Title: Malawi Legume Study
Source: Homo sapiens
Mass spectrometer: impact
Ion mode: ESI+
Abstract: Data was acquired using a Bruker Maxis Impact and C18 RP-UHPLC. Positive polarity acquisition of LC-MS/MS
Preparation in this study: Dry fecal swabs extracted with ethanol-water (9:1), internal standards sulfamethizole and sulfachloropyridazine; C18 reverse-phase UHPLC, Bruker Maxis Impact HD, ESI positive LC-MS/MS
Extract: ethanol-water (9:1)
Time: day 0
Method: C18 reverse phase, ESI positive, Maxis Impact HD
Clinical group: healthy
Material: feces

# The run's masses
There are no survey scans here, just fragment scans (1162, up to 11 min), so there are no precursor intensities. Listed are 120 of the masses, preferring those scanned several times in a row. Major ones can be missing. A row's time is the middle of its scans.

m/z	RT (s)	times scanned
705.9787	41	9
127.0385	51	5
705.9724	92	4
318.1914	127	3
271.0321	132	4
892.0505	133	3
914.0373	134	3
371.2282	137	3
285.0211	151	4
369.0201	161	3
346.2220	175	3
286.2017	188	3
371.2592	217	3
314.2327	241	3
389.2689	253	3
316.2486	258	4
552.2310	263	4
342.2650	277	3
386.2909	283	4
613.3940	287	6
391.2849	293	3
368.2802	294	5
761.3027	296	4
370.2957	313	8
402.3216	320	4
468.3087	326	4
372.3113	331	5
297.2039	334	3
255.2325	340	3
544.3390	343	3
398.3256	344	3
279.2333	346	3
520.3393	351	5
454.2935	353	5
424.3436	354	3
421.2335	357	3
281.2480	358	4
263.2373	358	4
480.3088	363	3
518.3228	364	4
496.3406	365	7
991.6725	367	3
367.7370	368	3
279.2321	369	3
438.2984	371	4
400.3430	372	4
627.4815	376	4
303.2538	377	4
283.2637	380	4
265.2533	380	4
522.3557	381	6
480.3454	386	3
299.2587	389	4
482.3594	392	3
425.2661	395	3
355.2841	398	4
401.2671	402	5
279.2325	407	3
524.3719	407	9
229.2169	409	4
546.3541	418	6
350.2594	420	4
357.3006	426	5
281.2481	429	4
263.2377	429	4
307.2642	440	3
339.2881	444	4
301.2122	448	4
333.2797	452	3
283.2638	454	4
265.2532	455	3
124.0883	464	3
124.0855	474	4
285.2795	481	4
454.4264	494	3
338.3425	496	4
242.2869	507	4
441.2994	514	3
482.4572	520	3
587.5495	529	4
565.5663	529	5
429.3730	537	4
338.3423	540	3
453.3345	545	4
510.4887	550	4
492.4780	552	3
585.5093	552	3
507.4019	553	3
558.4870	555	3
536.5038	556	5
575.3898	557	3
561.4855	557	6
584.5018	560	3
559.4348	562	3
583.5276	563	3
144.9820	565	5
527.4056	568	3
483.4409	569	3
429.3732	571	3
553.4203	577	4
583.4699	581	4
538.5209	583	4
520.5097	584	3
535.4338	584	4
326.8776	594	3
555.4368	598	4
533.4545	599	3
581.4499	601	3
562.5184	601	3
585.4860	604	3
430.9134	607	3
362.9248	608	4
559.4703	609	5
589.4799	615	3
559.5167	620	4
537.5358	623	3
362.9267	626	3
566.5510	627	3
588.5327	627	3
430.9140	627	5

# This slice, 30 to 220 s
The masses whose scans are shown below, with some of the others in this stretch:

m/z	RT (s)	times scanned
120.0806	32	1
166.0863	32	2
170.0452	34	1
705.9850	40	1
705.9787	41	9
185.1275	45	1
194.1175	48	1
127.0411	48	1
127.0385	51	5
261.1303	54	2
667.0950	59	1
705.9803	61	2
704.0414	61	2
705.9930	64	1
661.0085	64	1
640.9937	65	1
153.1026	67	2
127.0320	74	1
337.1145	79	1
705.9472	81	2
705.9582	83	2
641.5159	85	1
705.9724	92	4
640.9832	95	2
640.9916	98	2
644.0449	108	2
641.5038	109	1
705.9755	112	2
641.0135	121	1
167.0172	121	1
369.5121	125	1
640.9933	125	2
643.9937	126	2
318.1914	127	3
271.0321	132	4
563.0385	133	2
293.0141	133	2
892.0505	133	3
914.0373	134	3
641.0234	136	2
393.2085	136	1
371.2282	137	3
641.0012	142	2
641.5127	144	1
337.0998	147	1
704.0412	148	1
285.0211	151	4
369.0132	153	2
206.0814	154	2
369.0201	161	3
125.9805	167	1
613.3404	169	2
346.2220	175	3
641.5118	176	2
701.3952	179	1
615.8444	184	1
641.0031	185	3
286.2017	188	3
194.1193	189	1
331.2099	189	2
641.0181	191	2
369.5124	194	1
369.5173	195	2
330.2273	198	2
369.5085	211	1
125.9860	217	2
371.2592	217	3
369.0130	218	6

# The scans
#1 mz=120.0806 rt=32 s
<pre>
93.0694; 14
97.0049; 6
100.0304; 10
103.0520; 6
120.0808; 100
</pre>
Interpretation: Ion formula C8H10N+; adduct and structure open. Possibly formed in the source.

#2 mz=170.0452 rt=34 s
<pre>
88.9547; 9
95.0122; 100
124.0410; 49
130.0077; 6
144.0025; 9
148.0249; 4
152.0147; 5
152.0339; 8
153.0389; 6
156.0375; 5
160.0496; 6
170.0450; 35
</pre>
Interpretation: Ion formula C7H8NO4+; adduct and structure open. This scan alone may not settle the call.
Peak assignments:
- 95.0122 C5H3O2+
- 152.0339 C7H6NO3+
- 170.0450 C7H8NO4+ precursor

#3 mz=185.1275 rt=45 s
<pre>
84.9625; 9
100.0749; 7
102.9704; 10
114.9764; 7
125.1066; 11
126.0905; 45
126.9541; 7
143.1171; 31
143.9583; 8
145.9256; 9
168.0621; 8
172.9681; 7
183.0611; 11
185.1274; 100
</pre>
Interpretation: Ion formula C9H17N2O2+; adduct and structure open. This scan alone may not settle the call.

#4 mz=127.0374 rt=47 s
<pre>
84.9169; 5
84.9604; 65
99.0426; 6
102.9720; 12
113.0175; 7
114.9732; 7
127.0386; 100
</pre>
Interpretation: Likely inorganic or metal-containing ion. This scan alone may not settle the call.

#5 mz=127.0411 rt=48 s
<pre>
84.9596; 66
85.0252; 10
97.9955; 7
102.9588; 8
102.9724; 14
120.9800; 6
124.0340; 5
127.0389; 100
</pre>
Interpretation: Likely inorganic or metal-containing ion. This scan alone may not settle the call.

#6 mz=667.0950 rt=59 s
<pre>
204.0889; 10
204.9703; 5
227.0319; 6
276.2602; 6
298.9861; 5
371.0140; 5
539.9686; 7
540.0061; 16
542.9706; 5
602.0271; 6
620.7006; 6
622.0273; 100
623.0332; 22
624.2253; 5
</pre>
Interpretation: Ion formula probably C25H20Cl2F7N8O2+. This scan alone may not settle the call.

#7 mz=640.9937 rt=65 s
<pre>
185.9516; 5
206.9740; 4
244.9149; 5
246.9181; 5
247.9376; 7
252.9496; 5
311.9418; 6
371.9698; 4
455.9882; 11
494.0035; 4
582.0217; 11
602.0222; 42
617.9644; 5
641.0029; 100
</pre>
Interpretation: Likely inorganic or metal-containing ion.

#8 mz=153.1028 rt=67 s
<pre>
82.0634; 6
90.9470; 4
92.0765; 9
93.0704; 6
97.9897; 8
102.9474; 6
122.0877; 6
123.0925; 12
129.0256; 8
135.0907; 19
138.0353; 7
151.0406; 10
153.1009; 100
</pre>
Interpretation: Ion formula probably C8H13N2O+.

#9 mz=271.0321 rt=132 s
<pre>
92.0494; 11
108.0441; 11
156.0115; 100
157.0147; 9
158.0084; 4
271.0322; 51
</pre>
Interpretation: Level 2: sulfamethizole | C9H10N4O2S2 | [M+H]+ | c1(C)nnc(NS(=O)(=O)c2ccc(N)cc2)s1.
Peak assignments:
- 92.0494 C6H6N+ from *c1ccc(N)cc1
- 108.0441 C6H6NO+
- 156.0115 C6H6NO2S+ from *S(=O)(=O)c1ccc(N)cc1
- 158.0084 C6H8NS2+
- 271.0322 C9H11N4O2S2+ precursor

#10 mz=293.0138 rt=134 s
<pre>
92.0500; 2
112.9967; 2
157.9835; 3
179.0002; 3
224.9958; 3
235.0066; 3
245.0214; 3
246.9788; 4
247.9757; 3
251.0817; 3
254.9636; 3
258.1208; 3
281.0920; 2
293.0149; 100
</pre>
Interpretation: Comes out with scan 9, and together they fit one molecule, C9H10N4O2S2, as [M+H]+ there and [M+Na]+ here. So this ion is probably C9H10N4NaO2S2+.

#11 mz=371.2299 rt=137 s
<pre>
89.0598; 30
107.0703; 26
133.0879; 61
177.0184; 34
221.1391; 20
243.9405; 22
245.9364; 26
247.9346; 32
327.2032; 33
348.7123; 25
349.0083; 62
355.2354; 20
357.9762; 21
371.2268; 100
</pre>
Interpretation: Ion formula probably C16H35O9+. This scan alone may not settle the call. Some main peaks are unassigned, so the spectrum may be mixed.

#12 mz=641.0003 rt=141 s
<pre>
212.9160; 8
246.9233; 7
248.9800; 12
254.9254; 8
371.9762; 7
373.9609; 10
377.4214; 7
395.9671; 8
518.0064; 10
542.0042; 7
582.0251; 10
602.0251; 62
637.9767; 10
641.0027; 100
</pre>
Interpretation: Likely inorganic or metal-containing ion.

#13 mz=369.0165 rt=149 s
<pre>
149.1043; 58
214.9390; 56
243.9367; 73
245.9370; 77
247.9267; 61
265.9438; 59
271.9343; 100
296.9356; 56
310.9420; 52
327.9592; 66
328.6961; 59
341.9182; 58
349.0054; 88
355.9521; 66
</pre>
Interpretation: Likely inorganic or metal-containing ion.

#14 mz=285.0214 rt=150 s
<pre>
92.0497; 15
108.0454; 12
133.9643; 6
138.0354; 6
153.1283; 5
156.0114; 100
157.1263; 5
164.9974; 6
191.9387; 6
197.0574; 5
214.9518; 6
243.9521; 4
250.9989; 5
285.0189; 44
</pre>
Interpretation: Tentatively Sulfachloropyridazine, Nc1ccc(S(=O)(=O)Nc2ccc(Cl)nn2)cc1 (C10H9ClN4O2S, [M+H]+). Class: Benzene and substituted derivatives. This scan alone may not settle the call.
Structure candidates for C10H9ClN4O2S [M+H]+, most likely first:
- Sulfachloropyridazine, Nc1ccc(S(=O)(=O)Nc2ccc(Cl)nn2)cc1: 0.52
- Sulfaclozine, Nc1ccc(S(=O)(=O)Nc2cncc(Cl)n2)cc1: 0.30
- sulfachlorpyrazine, Nc1ccc(S(=O)(=O)Nc2cnc(Cl)cn2)cc1: 0.03
- not listed: 0.15
Peak assignments:
- 92.0497 C6H6N+
- 156.0114 C6H6NO2S+
- 285.0189 C10H10ClN4O2S+ precursor

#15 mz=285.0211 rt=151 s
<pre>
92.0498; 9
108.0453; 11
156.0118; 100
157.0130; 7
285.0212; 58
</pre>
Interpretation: [M+H]+ of C10H9ClN4O2S, probably Sulfachloropyridazine, Nc1ccc(S(=O)(=O)Nc2ccc(Cl)nn2)cc1.
Structure candidates for C10H9ClN4O2S [M+H]+, most likely first:
- Sulfachloropyridazine, Nc1ccc(S(=O)(=O)Nc2ccc(Cl)nn2)cc1: 0.88
- Sulfaclozine, Nc1ccc(S(=O)(=O)Nc2cncc(Cl)n2)cc1: 0.04
- not listed: 0.08
Peak assignments:
- 92.0498 C6H6N+ from *c1ccc(N)cc1
- 156.0118 C6H6NO2S+ from *S(=O)(=O)c1ccc(N)cc1
- 285.0212 C10H10ClN4O2S+ precursor

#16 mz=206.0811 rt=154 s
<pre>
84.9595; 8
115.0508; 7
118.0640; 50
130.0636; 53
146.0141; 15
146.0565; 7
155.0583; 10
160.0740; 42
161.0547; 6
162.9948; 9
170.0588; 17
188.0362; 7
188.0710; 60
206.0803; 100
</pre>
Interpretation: Ion formula C11H12NO3+; adduct and structure open. This scan alone may not settle the call.

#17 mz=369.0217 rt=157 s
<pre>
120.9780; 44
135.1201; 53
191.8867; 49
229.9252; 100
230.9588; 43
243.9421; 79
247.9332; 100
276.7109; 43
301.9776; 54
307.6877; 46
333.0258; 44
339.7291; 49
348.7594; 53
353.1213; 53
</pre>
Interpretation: Likely inorganic or metal-containing ion.

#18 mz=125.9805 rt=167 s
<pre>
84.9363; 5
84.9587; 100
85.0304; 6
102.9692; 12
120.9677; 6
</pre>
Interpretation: Likely inorganic or metal-containing ion.

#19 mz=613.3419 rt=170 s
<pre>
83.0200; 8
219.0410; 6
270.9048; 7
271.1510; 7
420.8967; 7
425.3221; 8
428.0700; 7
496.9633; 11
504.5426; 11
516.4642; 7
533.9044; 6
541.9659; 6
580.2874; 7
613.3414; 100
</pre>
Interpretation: Ion formula probably C26H54NaO14+. This ion alone may not settle the call.

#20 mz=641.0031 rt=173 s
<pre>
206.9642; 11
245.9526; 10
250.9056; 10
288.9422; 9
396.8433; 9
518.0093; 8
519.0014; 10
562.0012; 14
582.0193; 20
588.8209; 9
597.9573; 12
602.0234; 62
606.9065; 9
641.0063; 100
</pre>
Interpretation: Likely inorganic or metal-containing ion.

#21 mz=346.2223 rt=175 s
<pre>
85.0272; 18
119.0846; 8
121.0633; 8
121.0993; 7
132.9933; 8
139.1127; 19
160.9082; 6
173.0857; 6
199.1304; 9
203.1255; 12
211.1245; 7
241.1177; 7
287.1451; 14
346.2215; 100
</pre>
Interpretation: Ion formula probably C17H32NO6+. This scan alone may not settle the call.

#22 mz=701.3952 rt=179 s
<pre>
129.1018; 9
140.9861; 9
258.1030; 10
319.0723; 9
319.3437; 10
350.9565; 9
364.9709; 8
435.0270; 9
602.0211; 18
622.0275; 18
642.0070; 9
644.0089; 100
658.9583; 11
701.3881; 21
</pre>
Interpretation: Ion formula probably C30H62NaO16+. This ion alone may not settle the call. Some main peaks are unassigned, so the spectrum may be mixed.

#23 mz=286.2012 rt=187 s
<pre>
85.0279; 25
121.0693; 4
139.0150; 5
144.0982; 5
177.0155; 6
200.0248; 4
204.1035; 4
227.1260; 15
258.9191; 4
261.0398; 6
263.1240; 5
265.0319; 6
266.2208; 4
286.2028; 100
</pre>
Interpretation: Precursor loses C3H9N to 227.1260. Fragments with one fitting formula: 85.0279 C4H5O2+.

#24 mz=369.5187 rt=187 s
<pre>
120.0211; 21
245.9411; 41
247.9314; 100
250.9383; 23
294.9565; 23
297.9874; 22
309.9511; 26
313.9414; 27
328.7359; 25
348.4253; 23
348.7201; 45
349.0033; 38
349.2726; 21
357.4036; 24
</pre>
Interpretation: Likely inorganic or metal-containing ion.

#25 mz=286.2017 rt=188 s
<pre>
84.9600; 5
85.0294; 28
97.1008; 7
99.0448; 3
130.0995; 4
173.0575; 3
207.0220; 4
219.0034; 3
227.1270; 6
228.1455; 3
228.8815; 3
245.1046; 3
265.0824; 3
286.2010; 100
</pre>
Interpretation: Ion formula probably C15H28NO4+.

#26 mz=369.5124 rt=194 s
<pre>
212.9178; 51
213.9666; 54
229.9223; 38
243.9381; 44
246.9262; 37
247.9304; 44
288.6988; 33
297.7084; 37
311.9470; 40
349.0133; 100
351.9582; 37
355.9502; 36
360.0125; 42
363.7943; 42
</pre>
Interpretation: Likely inorganic or metal-containing ion.

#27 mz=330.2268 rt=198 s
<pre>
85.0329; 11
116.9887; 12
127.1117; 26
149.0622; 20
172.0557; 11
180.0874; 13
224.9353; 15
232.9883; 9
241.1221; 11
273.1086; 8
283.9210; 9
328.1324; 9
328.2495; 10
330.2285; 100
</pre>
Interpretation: Ion formula probably C17H32NO5+. This scan alone may not settle the call.

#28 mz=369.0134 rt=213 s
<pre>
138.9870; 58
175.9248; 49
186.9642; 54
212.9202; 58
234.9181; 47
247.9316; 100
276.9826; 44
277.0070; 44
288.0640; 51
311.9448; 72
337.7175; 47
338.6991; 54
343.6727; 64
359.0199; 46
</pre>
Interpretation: Likely inorganic or metal-containing ion.

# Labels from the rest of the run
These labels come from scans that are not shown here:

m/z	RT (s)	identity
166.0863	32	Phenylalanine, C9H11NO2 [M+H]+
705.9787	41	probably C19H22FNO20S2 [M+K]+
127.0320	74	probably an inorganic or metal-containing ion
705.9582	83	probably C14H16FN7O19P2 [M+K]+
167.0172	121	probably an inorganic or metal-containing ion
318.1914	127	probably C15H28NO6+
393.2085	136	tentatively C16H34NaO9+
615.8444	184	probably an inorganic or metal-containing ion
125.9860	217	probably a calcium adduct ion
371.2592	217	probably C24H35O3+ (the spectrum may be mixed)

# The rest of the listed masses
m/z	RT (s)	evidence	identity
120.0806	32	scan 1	probably C8H10N+
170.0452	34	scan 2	probably C7H8NO4+
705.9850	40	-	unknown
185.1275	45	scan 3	probably C9H17N2O2+
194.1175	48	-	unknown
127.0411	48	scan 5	probably an inorganic or metal-containing ion
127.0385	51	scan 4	probably an inorganic or metal-containing ion
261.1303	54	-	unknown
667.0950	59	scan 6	tentatively C25H20Cl2F7N8O2+
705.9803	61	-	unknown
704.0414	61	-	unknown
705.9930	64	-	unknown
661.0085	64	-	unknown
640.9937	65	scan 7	probably an inorganic or metal-containing ion
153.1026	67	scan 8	tentatively C8H13N2O+
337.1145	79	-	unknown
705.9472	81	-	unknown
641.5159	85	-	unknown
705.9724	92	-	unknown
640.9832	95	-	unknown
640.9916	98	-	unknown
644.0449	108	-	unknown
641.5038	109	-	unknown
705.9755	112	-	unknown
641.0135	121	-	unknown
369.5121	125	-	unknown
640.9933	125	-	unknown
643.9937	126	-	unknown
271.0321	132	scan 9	putatively sulfamethizole, C9H10N4O2S2 [M+H]+, often an added standard
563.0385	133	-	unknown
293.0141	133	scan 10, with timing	probably [M+Na]+ of the molecule that gives 271.0321 (putatively sulfamethizole), often an added standard
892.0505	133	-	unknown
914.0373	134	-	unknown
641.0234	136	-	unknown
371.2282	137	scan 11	tentatively C16H35O9+ (the spectrum may be mixed)
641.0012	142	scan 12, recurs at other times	probably an inorganic or metal-containing ion (perhaps background, or a peak's tail)
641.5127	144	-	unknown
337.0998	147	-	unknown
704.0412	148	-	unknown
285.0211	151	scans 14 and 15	likely Sulfachloropyridazine, C10H9ClN4O2S [M+H]+, often an added standard
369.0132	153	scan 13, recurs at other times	probably an inorganic or metal-containing ion (perhaps background, or a peak's tail)
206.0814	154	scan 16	probably C11H12NO3+
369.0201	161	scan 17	probably an inorganic or metal-containing ion
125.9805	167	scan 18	probably an inorganic or metal-containing ion
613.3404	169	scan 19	tentatively C26H54NaO14+
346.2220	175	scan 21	tentatively C17H32NO6+
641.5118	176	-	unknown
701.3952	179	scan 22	tentatively C30H62NaO16+ (the spectrum may be mixed)
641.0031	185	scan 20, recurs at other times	probably an inorganic or metal-containing ion (perhaps background, or a peak's tail)
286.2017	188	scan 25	tentatively C15H28NO4+
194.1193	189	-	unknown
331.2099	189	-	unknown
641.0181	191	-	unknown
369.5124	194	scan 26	probably an inorganic or metal-containing ion
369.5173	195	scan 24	probably an inorganic or metal-containing ion
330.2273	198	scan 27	tentatively C17H32NO5+
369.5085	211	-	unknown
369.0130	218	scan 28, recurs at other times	probably an inorganic or metal-containing ion (perhaps background, or a peak's tail)

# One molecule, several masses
- At 132 s, 2 masses probably come from one molecule, putatively sulfamethizole (C9H10N4O2S2), often an added standard: 271.0321 [M+H]+ and 293.0141 [M+Na]+.